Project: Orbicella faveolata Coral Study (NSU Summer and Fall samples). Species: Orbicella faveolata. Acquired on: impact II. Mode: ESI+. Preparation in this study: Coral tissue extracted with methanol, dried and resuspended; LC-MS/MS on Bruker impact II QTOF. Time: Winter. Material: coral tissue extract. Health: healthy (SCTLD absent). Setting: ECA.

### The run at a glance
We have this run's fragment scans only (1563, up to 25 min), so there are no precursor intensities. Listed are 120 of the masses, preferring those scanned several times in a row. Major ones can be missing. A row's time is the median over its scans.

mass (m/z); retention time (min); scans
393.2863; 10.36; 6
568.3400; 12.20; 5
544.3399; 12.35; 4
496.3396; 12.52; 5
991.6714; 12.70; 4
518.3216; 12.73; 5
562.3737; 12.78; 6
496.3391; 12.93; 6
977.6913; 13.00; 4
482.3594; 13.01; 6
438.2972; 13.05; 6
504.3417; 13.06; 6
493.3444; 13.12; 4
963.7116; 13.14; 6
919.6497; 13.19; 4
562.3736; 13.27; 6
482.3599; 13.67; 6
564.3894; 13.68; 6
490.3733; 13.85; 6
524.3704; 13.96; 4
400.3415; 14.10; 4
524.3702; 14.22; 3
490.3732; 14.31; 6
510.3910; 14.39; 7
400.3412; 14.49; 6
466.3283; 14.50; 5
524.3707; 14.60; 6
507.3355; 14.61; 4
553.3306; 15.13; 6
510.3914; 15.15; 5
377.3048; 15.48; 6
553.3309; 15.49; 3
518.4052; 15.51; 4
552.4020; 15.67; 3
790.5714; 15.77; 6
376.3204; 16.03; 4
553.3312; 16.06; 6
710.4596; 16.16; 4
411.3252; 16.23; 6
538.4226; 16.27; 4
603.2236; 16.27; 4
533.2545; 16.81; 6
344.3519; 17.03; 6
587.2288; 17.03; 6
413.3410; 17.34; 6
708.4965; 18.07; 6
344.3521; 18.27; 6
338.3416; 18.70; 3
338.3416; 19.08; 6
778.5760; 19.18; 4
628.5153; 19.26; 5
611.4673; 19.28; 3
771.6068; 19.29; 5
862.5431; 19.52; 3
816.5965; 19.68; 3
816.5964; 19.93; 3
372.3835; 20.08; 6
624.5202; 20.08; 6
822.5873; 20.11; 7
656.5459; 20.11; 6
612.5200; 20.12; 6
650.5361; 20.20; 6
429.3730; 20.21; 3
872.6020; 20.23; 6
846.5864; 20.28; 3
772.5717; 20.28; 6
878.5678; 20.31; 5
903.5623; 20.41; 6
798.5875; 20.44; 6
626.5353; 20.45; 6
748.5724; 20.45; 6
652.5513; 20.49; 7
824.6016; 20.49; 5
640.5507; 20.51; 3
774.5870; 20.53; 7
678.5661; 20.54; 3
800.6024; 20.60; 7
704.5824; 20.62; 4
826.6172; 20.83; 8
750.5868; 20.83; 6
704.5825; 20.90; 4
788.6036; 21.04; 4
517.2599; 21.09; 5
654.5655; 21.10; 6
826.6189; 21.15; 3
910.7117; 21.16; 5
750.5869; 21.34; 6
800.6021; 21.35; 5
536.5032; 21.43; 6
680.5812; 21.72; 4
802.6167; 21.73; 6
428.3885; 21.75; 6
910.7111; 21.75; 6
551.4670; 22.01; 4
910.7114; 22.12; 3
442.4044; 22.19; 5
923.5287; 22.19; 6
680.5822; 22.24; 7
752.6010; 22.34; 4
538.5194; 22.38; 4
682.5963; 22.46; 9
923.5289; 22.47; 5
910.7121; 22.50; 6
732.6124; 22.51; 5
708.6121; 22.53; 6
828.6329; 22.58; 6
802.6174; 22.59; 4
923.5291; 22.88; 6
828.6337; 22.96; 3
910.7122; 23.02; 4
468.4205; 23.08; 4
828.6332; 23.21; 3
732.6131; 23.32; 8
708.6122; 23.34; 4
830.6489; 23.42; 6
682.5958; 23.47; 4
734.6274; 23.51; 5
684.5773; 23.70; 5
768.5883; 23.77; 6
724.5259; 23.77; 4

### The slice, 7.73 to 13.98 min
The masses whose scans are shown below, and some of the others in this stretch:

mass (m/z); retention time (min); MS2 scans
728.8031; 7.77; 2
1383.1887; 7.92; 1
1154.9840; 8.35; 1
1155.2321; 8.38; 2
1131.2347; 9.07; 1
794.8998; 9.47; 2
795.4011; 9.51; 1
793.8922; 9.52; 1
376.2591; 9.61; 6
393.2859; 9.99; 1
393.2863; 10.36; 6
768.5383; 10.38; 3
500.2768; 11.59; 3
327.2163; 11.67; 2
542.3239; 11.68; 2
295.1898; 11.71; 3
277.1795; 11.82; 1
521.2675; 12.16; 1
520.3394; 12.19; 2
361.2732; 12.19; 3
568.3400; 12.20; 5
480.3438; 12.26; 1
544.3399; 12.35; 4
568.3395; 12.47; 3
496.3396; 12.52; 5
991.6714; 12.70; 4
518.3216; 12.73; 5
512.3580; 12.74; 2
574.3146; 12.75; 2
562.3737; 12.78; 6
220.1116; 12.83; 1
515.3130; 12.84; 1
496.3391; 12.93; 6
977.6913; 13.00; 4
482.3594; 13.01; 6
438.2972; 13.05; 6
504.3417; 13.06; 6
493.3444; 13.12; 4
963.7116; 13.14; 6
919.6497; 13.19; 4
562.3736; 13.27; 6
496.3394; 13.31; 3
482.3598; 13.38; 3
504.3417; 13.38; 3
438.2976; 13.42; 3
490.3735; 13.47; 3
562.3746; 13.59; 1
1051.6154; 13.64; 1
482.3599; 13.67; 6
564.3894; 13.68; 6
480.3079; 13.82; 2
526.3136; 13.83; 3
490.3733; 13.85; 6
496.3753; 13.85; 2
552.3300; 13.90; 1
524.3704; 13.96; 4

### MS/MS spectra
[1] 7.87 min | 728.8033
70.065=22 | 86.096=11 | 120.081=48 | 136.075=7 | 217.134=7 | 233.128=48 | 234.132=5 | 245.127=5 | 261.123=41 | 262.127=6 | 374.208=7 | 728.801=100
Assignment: Low-mass fragments fit 136.075 C8H10NO+, 120.081 C8H10N+, 86.096 C5H12N+, 70.065 C4H8N+. Formula: undetermined. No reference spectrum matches.

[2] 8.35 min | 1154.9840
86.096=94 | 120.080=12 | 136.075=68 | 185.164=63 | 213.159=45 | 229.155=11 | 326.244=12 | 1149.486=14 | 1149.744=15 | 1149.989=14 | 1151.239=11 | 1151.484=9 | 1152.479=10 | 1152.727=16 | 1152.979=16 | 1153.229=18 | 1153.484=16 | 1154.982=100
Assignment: Low-mass fragments fit 136.075 C8H10NO+, 120.080 C8H10N+, 86.096 C5H12N+. Formula: undetermined. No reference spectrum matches.

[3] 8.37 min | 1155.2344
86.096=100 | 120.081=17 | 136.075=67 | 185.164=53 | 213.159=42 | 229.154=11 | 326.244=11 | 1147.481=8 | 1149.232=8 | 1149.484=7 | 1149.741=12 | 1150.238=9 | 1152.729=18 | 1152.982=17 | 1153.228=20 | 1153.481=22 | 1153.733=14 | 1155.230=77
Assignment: Low-mass fragments fit 136.075 C8H10NO+, 120.081 C8H10N+, 86.096 C5H12N+. Formula: undetermined. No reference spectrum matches.

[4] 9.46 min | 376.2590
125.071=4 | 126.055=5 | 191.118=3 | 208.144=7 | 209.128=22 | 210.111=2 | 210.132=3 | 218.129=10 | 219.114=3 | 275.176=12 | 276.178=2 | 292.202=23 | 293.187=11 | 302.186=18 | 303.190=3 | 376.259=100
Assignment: [M+H]+ of C21H33N3O3, probably CC(C)(C)C(=O)Nc1cc(NC(=O)C(C)(C)C)cc(NC(=O)C(C)(C)C)c1.
Structure candidates for C21H33N3O3 [M+H]+, most likely first: CC(C)(C)C(=O)Nc1cc(NC(=O)C(C)(C)C)cc(NC(=O)C(C)(C)C)c1: 0.71 | other: 0.29
Peak assignments: m/z 125.071 C6H9N2O+ | m/z 126.055 C6H8NO2+ | m/z 191.118 C11H15N2O+ (loss of C10H19NO2) | m/z 208.144 C11H18N3O+ (loss of C10H16O2) | m/z 209.128 C11H17N2O2+ (loss of C10H17NO) | m/z 210.111 C11H16NO3+ (loss of C10H18N2) | m/z 218.129 C12H16N3O+ (loss of C9H18O2) | m/z 275.176 C16H23N2O2+ (*c1cc(NC(=O)C(C)(C)C)cc(NC(=O)C(C)(C)C)c1) | m/z 292.202 C16H26N3O2+ (*Nc1cc(NC(=O)C(C)(C)C)cc(NC(=O)C(C)(C)C)c1) | m/z 302.186 C17H24N3O2+ (loss of C4H10O) | m/z 376.259 C21H34N3O3+ (precursor)

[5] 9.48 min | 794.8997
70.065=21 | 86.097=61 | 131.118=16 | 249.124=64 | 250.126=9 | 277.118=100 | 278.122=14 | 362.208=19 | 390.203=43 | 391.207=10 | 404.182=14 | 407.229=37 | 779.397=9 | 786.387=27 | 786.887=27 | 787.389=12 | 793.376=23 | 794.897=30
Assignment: Low-mass fragments fit 131.118 C6H15N2O+, 86.097 C5H12N+, 70.065 C4H8N+. Formula: undetermined. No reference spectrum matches.

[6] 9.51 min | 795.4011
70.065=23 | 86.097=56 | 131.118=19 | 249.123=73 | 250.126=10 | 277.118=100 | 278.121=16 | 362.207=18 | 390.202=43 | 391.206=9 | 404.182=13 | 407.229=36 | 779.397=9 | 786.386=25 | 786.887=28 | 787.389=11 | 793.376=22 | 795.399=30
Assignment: Low-mass fragments fit 131.118 C6H15N2O+, 86.097 C5H12N+, 70.065 C4H8N+. Formula: undetermined. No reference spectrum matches.

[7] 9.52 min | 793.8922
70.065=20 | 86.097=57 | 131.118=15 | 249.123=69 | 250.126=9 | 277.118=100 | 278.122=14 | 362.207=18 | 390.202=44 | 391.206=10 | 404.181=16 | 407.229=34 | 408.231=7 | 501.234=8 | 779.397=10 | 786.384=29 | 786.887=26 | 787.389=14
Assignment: Low-mass fragments fit 131.118 C6H15N2O+, 86.097 C5H12N+, 70.065 C4H8N+. Formula: undetermined. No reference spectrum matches.

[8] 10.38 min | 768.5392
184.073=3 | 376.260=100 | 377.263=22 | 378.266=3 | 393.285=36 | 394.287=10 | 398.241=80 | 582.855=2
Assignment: [2M+NH4]+ of C21H33N3O3; best candidate, uncertain: CC(C)(C)C(=O)Nc1cc(NC(=O)C(C)(C)C)cc(NC(=O)C(C)(C)C)c1. Another ion of the same compound would help confirm this.
Peak assignments: m/z 376.260 C21H34N3O3+ | m/z 393.285 C21H37N4O3+

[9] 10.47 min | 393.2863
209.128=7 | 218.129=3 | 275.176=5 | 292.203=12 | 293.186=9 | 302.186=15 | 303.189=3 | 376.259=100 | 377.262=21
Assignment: Comes out with scan 8, and together they fit one molecule, C21H33N3O3, as [2M+NH4]+ there and [M+NH4]+ here. [M+NH4]+ of C21H33N3O3; best candidate, uncertain: CC(C)(C)C(=O)Nc1cc(NC(=O)C(C)(C)C)cc(NC(=O)C(C)(C)C)c1.
Structure candidates for C21H33N3O3 [M+NH4]+, most likely first: CC(C)(C)C(=O)Nc1cc(NC(=O)C(C)(C)C)cc(NC(=O)C(C)(C)C)c1: 0.67 | N-[3,5-bis(2-methylbutanoylamino)phenyl]-2-methylbutanamide, CCC(C)C(=O)Nc1cc(NC(=O)C(C)CC)cc(NC(=O)C(C)CC)c1: 0.05 | other: 0.28
Peak assignments: m/z 209.128 C11H17N2O2+ (loss of C10H20N2O) | m/z 275.176 C16H23N2O2+ (loss of C5H14N2O) | m/z 292.203 C16H26N3O2+ (loss of C5H11NO) | m/z 293.186 C16H25N2O3+ (loss of C5H12N2) | m/z 376.259 C21H34N3O3+ (loss of NH3)

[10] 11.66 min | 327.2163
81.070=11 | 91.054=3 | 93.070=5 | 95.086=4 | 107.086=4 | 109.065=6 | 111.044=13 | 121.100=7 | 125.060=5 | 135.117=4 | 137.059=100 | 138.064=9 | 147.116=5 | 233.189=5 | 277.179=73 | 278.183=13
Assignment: Tentative composition C18H31O5+.
Structure candidates for C18H30O5 [M+H]+, most likely first: 11-(2-methoxy-3,4-dimethyl-5-oxofuran-2-yl)undecanoic acid, COC1(CCCCCCCCCCC(=O)O)OC(=O)C(C)=C1C: 0.23 | COC(=O)CCCCCCCCCCC1(O)OC(=O)C(C)=C1C: 0.06 | other: 0.71
Peak assignments: m/z 81.070 C6H9+ | m/z 93.070 C7H9+ | m/z 95.086 C7H11+ | m/z 107.086 C8H11+ | m/z 109.065 C7H9O+ | m/z 111.044 C6H7O2+ | m/z 121.100 C9H13+ | m/z 125.060 C7H9O2+ | m/z 137.059 C8H9O2+ (loss of C10H22O3) | m/z 147.116 C11H15+ (loss of C7H16O5) | m/z 233.189 C16H25O+ (loss of C2H6O4) | m/z 277.179 C17H25O3+

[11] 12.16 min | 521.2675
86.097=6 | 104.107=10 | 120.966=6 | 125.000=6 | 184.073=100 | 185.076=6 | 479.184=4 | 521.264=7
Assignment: Low-mass fragments fit 104.107 C5H14NO+, 86.097 C5H12N+. Formula: undetermined. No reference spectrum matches.

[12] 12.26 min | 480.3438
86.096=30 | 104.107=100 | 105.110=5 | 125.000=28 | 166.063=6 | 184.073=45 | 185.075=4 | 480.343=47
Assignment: The ion is C24H51NO6P+.
Peak assignments: m/z 86.096 C5H12N+ | m/z 104.107 C5H14NO+ | m/z 125.000 C2H6O4P+ | m/z 166.063 C5H13NO3P+ | m/z 480.343 C24H51NO6P+ (precursor)

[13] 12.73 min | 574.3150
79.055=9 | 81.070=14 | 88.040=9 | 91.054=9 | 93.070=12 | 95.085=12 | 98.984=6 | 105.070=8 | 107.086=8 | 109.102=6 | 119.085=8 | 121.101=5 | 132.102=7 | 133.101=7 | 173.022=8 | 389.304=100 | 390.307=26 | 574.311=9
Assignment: The ion is C28H49NO9P+.
Peak assignments: m/z 79.055 C6H7+ | m/z 81.070 C6H9+ | m/z 88.040 C3H6NO2+ | m/z 91.054 C7H7+ | m/z 93.070 C7H9+ | m/z 95.085 C7H11+ | m/z 98.984 H4O4P+ | m/z 105.070 C8H9+ | m/z 107.086 C8H11+ | m/z 109.102 C8H13+ | m/z 119.085 C9H11+ | m/z 121.101 C9H13+ | m/z 132.102 C6H14NO2+ | m/z 133.101 C10H13+ | m/z 173.022 C3H10O6P+ | m/z 389.304 C25H41O3+ (loss of C3H8NO6P) | m/z 574.311 C28H49NO9P+ (precursor)

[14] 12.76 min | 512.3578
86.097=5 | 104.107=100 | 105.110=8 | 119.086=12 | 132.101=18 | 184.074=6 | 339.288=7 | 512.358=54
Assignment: Tentatively LDGCC 18:3, CCC=CCC=CCC=CCCCCCCCC(=O)OCC(O)COC(OCC[N+](C)(C)C)C(=O)[O-] or a related isomer (C28H49NO7, [M+H]+). This scan alone may not settle the call.
Peak assignments: m/z 86.097 C5H12N+ | m/z 104.107 C5H14NO+ | m/z 119.086 C9H11+ | m/z 132.101 C6H14NO2+ | m/z 339.288 C21H39O3+ (loss of C7H11NO4) | m/z 512.358 C28H50NO7+ (precursor)

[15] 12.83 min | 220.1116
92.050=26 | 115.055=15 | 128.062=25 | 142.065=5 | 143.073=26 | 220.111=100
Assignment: [M+H]+ of C16H13N, probably N-phenyl-2H-naphthalen-1-imine, C1=Cc2ccccc2C(=Nc2ccccc2)C1.
Structure candidates for C16H13N [M+H]+, most likely first: N-phenyl-2H-naphthalen-1-imine, C1=Cc2ccccc2C(=Nc2ccccc2)C1: 0.72 | N-phenyl-1H-naphthalen-2-imine, C1=Cc2ccccc2CC1=Nc1ccccc1: 0.06 | other: 0.22
Peak assignments: m/z 92.050 C6H6N+ (loss of C10H8) | m/z 115.055 C9H7+ (loss of C7H7N) | m/z 128.062 C10H8+• | m/z 142.065 C10H8N+ (*N=C1CC=Cc2ccccc21) | m/z 143.073 C10H9N+• | m/z 220.111 C16H14N+ (precursor)

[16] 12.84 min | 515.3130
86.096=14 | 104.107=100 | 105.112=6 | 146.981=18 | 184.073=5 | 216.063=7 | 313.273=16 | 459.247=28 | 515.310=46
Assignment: Low-mass fragments fit 104.107 C5H14NO+, 86.096 C5H12N+. Formula: undetermined. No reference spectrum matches.

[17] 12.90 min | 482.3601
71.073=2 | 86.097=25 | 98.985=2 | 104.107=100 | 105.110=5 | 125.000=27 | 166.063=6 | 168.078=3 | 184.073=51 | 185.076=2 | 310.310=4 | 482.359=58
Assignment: Lipid LPC O-16:0 (C24H52NO6P, [M+H]+), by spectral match.
Peak assignments: m/z 86.097 C5H12N+ | m/z 98.985 H4O4P+ | m/z 104.107 C5H14NO+ | m/z 125.000 C2H6O4P+ | m/z 166.063 C5H13NO3P+ | m/z 482.359 C24H53NO6P+ (precursor)

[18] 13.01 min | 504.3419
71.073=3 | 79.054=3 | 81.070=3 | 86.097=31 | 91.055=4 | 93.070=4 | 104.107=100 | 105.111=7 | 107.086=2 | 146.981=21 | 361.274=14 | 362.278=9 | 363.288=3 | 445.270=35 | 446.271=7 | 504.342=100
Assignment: Comes out with scan 17, and together they fit one molecule, C24H52NO6P, as [M+H]+ there and [M+Na]+ here. Tentatively the lipid LPC O-16:0 (C24H52NO6P, [M+Na]+).
Peak assignments: m/z 86.097 C5H12N+ | m/z 91.055 C7H7+ | m/z 93.070 C7H9+ | m/z 104.107 C5H14NO+ | m/z 146.981 C2H5NaO4P+ | m/z 361.274 C23H37O3+ | m/z 445.270 C21H43NaO6P+ (loss of C3H9N) | m/z 504.342 C24H52NNaO6P+ (precursor)

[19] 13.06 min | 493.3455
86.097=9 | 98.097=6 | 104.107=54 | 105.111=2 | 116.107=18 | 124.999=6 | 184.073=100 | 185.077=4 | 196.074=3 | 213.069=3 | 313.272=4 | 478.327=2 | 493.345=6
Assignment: Low-mass fragments fit 116.107 C6H14NO+, 104.107 C5H14NO+, 98.097 C6H12N+, 86.097 C5H12N+. Formula: undetermined. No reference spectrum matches.

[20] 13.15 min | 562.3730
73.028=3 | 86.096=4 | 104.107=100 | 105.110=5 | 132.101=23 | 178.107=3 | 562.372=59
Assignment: Tentatively LDGCC 22:6, CCC=CCC=CCC=CCC=CCC=CCC=CCCC(=O)OCC(O)COC(OCC[N+](C)(C)C)C(=O)[O-] or a related isomer (C32H51NO7, [M+H]+).
Peak assignments: m/z 104.107 C5H14NO+ | m/z 132.101 C6H14NO2+ | m/z 562.372 C32H52NO7+ (precursor)

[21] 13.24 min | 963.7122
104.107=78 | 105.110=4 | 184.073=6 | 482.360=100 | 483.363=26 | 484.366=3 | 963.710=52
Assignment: Tentative composition C48H105N2O12P2+.
Peak assignments: m/z 104.107 C5H14NO+ | m/z 482.360 C24H53NO6P+ | m/z 963.710 C48H105N2O12P2+ (precursor)

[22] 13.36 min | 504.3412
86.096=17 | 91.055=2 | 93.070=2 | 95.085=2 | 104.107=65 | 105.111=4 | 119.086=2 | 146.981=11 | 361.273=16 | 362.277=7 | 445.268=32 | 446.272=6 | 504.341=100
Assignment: Tentatively the lipid LPC O-16:0 (C24H52NO6P, [M+Na]+).
Peak assignments: m/z 86.096 C5H12N+ | m/z 104.107 C5H14NO+ | m/z 146.981 C2H5NaO4P+ | m/z 361.273 C23H37O3+ | m/z 445.268 C21H43NaO6P+ (loss of C3H9N) | m/z 504.341 C24H52NNaO6P+ (precursor)

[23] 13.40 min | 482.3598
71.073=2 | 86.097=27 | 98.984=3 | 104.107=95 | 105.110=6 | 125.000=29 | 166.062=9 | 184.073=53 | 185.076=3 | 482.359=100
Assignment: Appears at about the same time as scan 22, and together they fit one molecule, C24H52NO6P, as [M+Na]+ there and [M+H]+ here. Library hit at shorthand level: LPC O-16:0 | C24H52NO6P | [M+H]+.
Peak assignments: m/z 86.097 C5H12N+ | m/z 98.984 H4O4P+ | m/z 104.107 C5H14NO+ | m/z 125.000 C2H6O4P+ | m/z 166.062 C5H13NO3P+ | m/z 482.359 C24H53NO6P+ (precursor)

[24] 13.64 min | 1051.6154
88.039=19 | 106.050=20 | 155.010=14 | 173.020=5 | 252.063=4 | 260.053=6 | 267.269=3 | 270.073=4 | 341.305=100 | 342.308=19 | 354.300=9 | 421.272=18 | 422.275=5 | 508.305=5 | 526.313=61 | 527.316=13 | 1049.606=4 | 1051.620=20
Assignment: The ion is C48H97N2O18P2+. Class: Glycerophospholipids.
Peak assignments: m/z 88.039 C3H6NO2+ | m/z 106.050 C3H8NO3+ | m/z 155.010 C3H8O5P+ | m/z 173.020 C3H10O6P+ | m/z 260.053 C6H15NO8P+ | m/z 341.305 C21H41O3+ | m/z 354.300 C21H40NO3+ | m/z 421.272 C21H42O6P+ | m/z 1051.620 C48H97N2O18P2+ (precursor)

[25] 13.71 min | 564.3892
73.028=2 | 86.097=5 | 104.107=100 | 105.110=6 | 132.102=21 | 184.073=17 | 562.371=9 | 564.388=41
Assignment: Low-mass fragments fit 132.102 C6H14NO2+, 104.107 C5H14NO+. Candidate ion formulas, none certain: C32H54NO7+ 0.46. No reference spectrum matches.

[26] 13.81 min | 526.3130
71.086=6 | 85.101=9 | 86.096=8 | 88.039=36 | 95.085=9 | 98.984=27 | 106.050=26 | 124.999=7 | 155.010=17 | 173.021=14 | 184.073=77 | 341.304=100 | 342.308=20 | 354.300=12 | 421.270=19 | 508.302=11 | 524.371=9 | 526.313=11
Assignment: Tentatively the lipid LPS 18:0 (C24H48NO9P, [M+H]+).
Peak assignments: m/z 71.086 C5H11+ | m/z 85.101 C6H13+ | m/z 86.096 C5H12N+ | m/z 88.039 C3H6NO2+ | m/z 95.085 C7H11+ | m/z 98.984 H4O4P+ | m/z 106.050 C3H8NO3+ | m/z 124.999 C2H6O4P+ | m/z 155.010 C3H8O5P+ | m/z 173.021 C3H10O6P+ | m/z 341.304 C21H41O3+ (loss of C3H8NO6P) | m/z 354.300 C21H40NO3+ (loss of C3H9O6P) | m/z 421.270 C21H42O6P+ (loss of C3H7NO3) | m/z 508.302 C24H47NO8P+ (loss of H2O) | m/z 526.313 C24H49NO9P+ (precursor)

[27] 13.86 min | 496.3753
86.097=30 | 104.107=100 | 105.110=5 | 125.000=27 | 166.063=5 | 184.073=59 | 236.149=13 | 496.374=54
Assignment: Likely the lipid LPC O-17:0 (C25H54NO6P, [M+H]+).
Peak assignments: m/z 86.097 C5H12N+ | m/z 104.107 C5H14NO+ | m/z 125.000 C2H6O4P+ | m/z 166.063 C5H13NO3P+ | m/z 496.374 C25H55NO6P+ (precursor)

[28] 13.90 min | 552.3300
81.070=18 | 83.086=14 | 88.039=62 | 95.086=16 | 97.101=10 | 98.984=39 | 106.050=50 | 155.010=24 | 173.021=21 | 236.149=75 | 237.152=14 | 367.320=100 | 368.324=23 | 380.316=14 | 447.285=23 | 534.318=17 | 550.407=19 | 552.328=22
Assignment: Tentatively the lipid LPS 20:1 (C26H50NO9P, [M+H]+).
Peak assignments: m/z 81.070 C6H9+ | m/z 83.086 C6H11+ | m/z 88.039 C3H6NO2+ | m/z 95.086 C7H11+ | m/z 97.101 C7H13+ | m/z 98.984 H4O4P+ | m/z 106.050 C3H8NO3+ | m/z 155.010 C3H8O5P+ | m/z 173.021 C3H10O6P+ | m/z 236.149 C10H22NO5+ | m/z 367.320 C23H43O3+ (loss of C3H8NO6P) | m/z 380.316 C23H42NO3+ (loss of C3H9O6P) | m/z 447.285 C23H44O6P+ (loss of C3H7NO3) | m/z 534.318 C26H49NO8P+ (loss of H2O) | m/z 552.328 C26H51NO9P+ (precursor)

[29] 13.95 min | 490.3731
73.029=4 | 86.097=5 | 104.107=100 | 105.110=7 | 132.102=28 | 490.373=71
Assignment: Likely LDGCC 16:0, CCCCCCCCCCCCCCCC(=O)OCC(O)COC(OCC[N+](C)(C)C)C(=O)[O-] or a close isomer (C26H51NO7, [M+H]+).
Peak assignments: m/z 86.097 C5H12N+ | m/z 104.107 C5H14NO+ | m/z 132.102 C6H14NO2+ | m/z 490.373 C26H52NO7+ (precursor)

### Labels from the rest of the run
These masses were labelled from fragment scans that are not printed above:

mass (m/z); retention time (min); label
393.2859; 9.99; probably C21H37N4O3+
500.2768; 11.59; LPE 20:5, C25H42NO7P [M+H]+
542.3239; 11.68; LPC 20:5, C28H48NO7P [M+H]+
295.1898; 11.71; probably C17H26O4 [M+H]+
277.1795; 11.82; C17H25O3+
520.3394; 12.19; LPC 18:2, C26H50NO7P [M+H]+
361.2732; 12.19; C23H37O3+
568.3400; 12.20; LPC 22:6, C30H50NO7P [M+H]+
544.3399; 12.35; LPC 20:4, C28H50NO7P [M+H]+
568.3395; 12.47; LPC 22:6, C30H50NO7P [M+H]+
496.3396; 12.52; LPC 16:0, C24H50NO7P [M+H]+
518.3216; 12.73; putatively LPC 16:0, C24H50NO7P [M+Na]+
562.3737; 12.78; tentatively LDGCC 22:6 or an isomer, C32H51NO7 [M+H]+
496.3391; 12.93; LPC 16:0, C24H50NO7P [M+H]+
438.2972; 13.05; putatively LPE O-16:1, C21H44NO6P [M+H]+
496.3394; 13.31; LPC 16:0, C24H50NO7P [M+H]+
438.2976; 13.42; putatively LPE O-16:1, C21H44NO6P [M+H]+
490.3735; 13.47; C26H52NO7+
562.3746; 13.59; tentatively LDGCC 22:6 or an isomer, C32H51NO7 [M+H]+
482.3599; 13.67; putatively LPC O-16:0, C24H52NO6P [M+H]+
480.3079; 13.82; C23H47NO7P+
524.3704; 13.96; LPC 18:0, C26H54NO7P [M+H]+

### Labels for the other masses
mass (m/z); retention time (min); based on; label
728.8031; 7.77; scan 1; unknown
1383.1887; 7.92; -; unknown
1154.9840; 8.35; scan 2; unknown
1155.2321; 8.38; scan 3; unknown
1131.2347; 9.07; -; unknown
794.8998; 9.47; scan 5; unknown
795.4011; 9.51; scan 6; unknown
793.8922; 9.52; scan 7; unknown
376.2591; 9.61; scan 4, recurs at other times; likely CC(C)(C)C(=O)Nc1cc(NC(=O)C(C)(C)C)cc(NC(=O)C(C)(C)C)c1, C21H33N3O3 [M+H]+, usually a lab contaminant (perhaps background, or a peak's tail)
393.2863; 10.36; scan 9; tentatively CC(C)(C)C(=O)Nc1cc(NC(=O)C(C)(C)C)cc(NC(=O)C(C)(C)C)c1, C21H33N3O3 [M+NH4]+, usually a lab contaminant
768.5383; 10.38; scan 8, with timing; probably [2M+NH4]+ of the molecule that gives 393.2863 (C21H33N3O3), usually a lab contaminant
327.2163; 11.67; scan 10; tentatively C18H31O5+
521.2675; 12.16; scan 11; unknown
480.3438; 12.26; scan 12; C24H51NO6P+
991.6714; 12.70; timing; probably [2M+H]+ of the molecule that gives 518.3216 (putatively LPC 16:0)
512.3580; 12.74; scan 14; tentatively LDGCC 18:3 or an isomer, C28H49NO7 [M+H]+
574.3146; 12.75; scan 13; C28H49NO9P+
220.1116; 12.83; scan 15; likely N-phenyl-2H-naphthalen-1-imine, C16H13N [M+H]+
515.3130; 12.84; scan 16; unknown
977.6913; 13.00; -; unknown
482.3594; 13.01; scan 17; putatively LPC O-16:0, C24H52NO6P [M+H]+
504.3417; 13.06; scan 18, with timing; probably [M+Na]+ of the molecule that gives 482.3594 (putatively LPC O-16:0)
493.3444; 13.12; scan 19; unknown
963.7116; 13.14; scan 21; tentatively C48H105N2O12P2+
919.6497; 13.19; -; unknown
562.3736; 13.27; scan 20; tentatively LDGCC 22:6 or an isomer, C32H51NO7 [M+H]+
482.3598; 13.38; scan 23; putatively LPC O-16:0, C24H52NO6P [M+H]+
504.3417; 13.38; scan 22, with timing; probably [M+Na]+ of the molecule that gives 482.3598 (putatively LPC O-16:0)
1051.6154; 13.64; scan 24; C48H97N2O18P2+
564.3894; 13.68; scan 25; unknown
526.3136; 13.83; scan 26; tentatively LPS 18:0, C24H48NO9P [M+H]+
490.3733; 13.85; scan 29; likely LDGCC 16:0 or an isomer, C26H51NO7 [M+H]+
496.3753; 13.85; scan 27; likely LPC O-17:0, C25H54NO6P [M+H]+
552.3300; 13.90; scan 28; tentatively LPS 20:1, C26H50NO9P [M+H]+

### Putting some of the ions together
- At 10.36 min, 2 masses probably come from one molecule, tentatively CC(C)(C)C(=O)Nc1cc(NC(=O)C(C)(C)C)cc(NC(=O)C(C)(C)C)c1 (C21H33N3O3), usually a lab contaminant: 393.2863 [M+NH4]+ and 768.5383 [2M+NH4]+.
- At 12.73 min, 2 masses probably come from one molecule, putatively LPC 16:0 (C24H50NO7P): 518.3216 [M+Na]+ and 991.6714 [2M+H]+.
- At 13.01 min, 2 masses probably come from one molecule, putatively LPC O-16:0 (C24H52NO6P): 482.3594 [M+H]+ and 504.3417 [M+Na]+.
- At 13.38 min, 2 masses probably come from one molecule, putatively LPC O-16:0 (C24H52NO6P): 482.3598 [M+H]+ and 504.3417 [M+Na]+.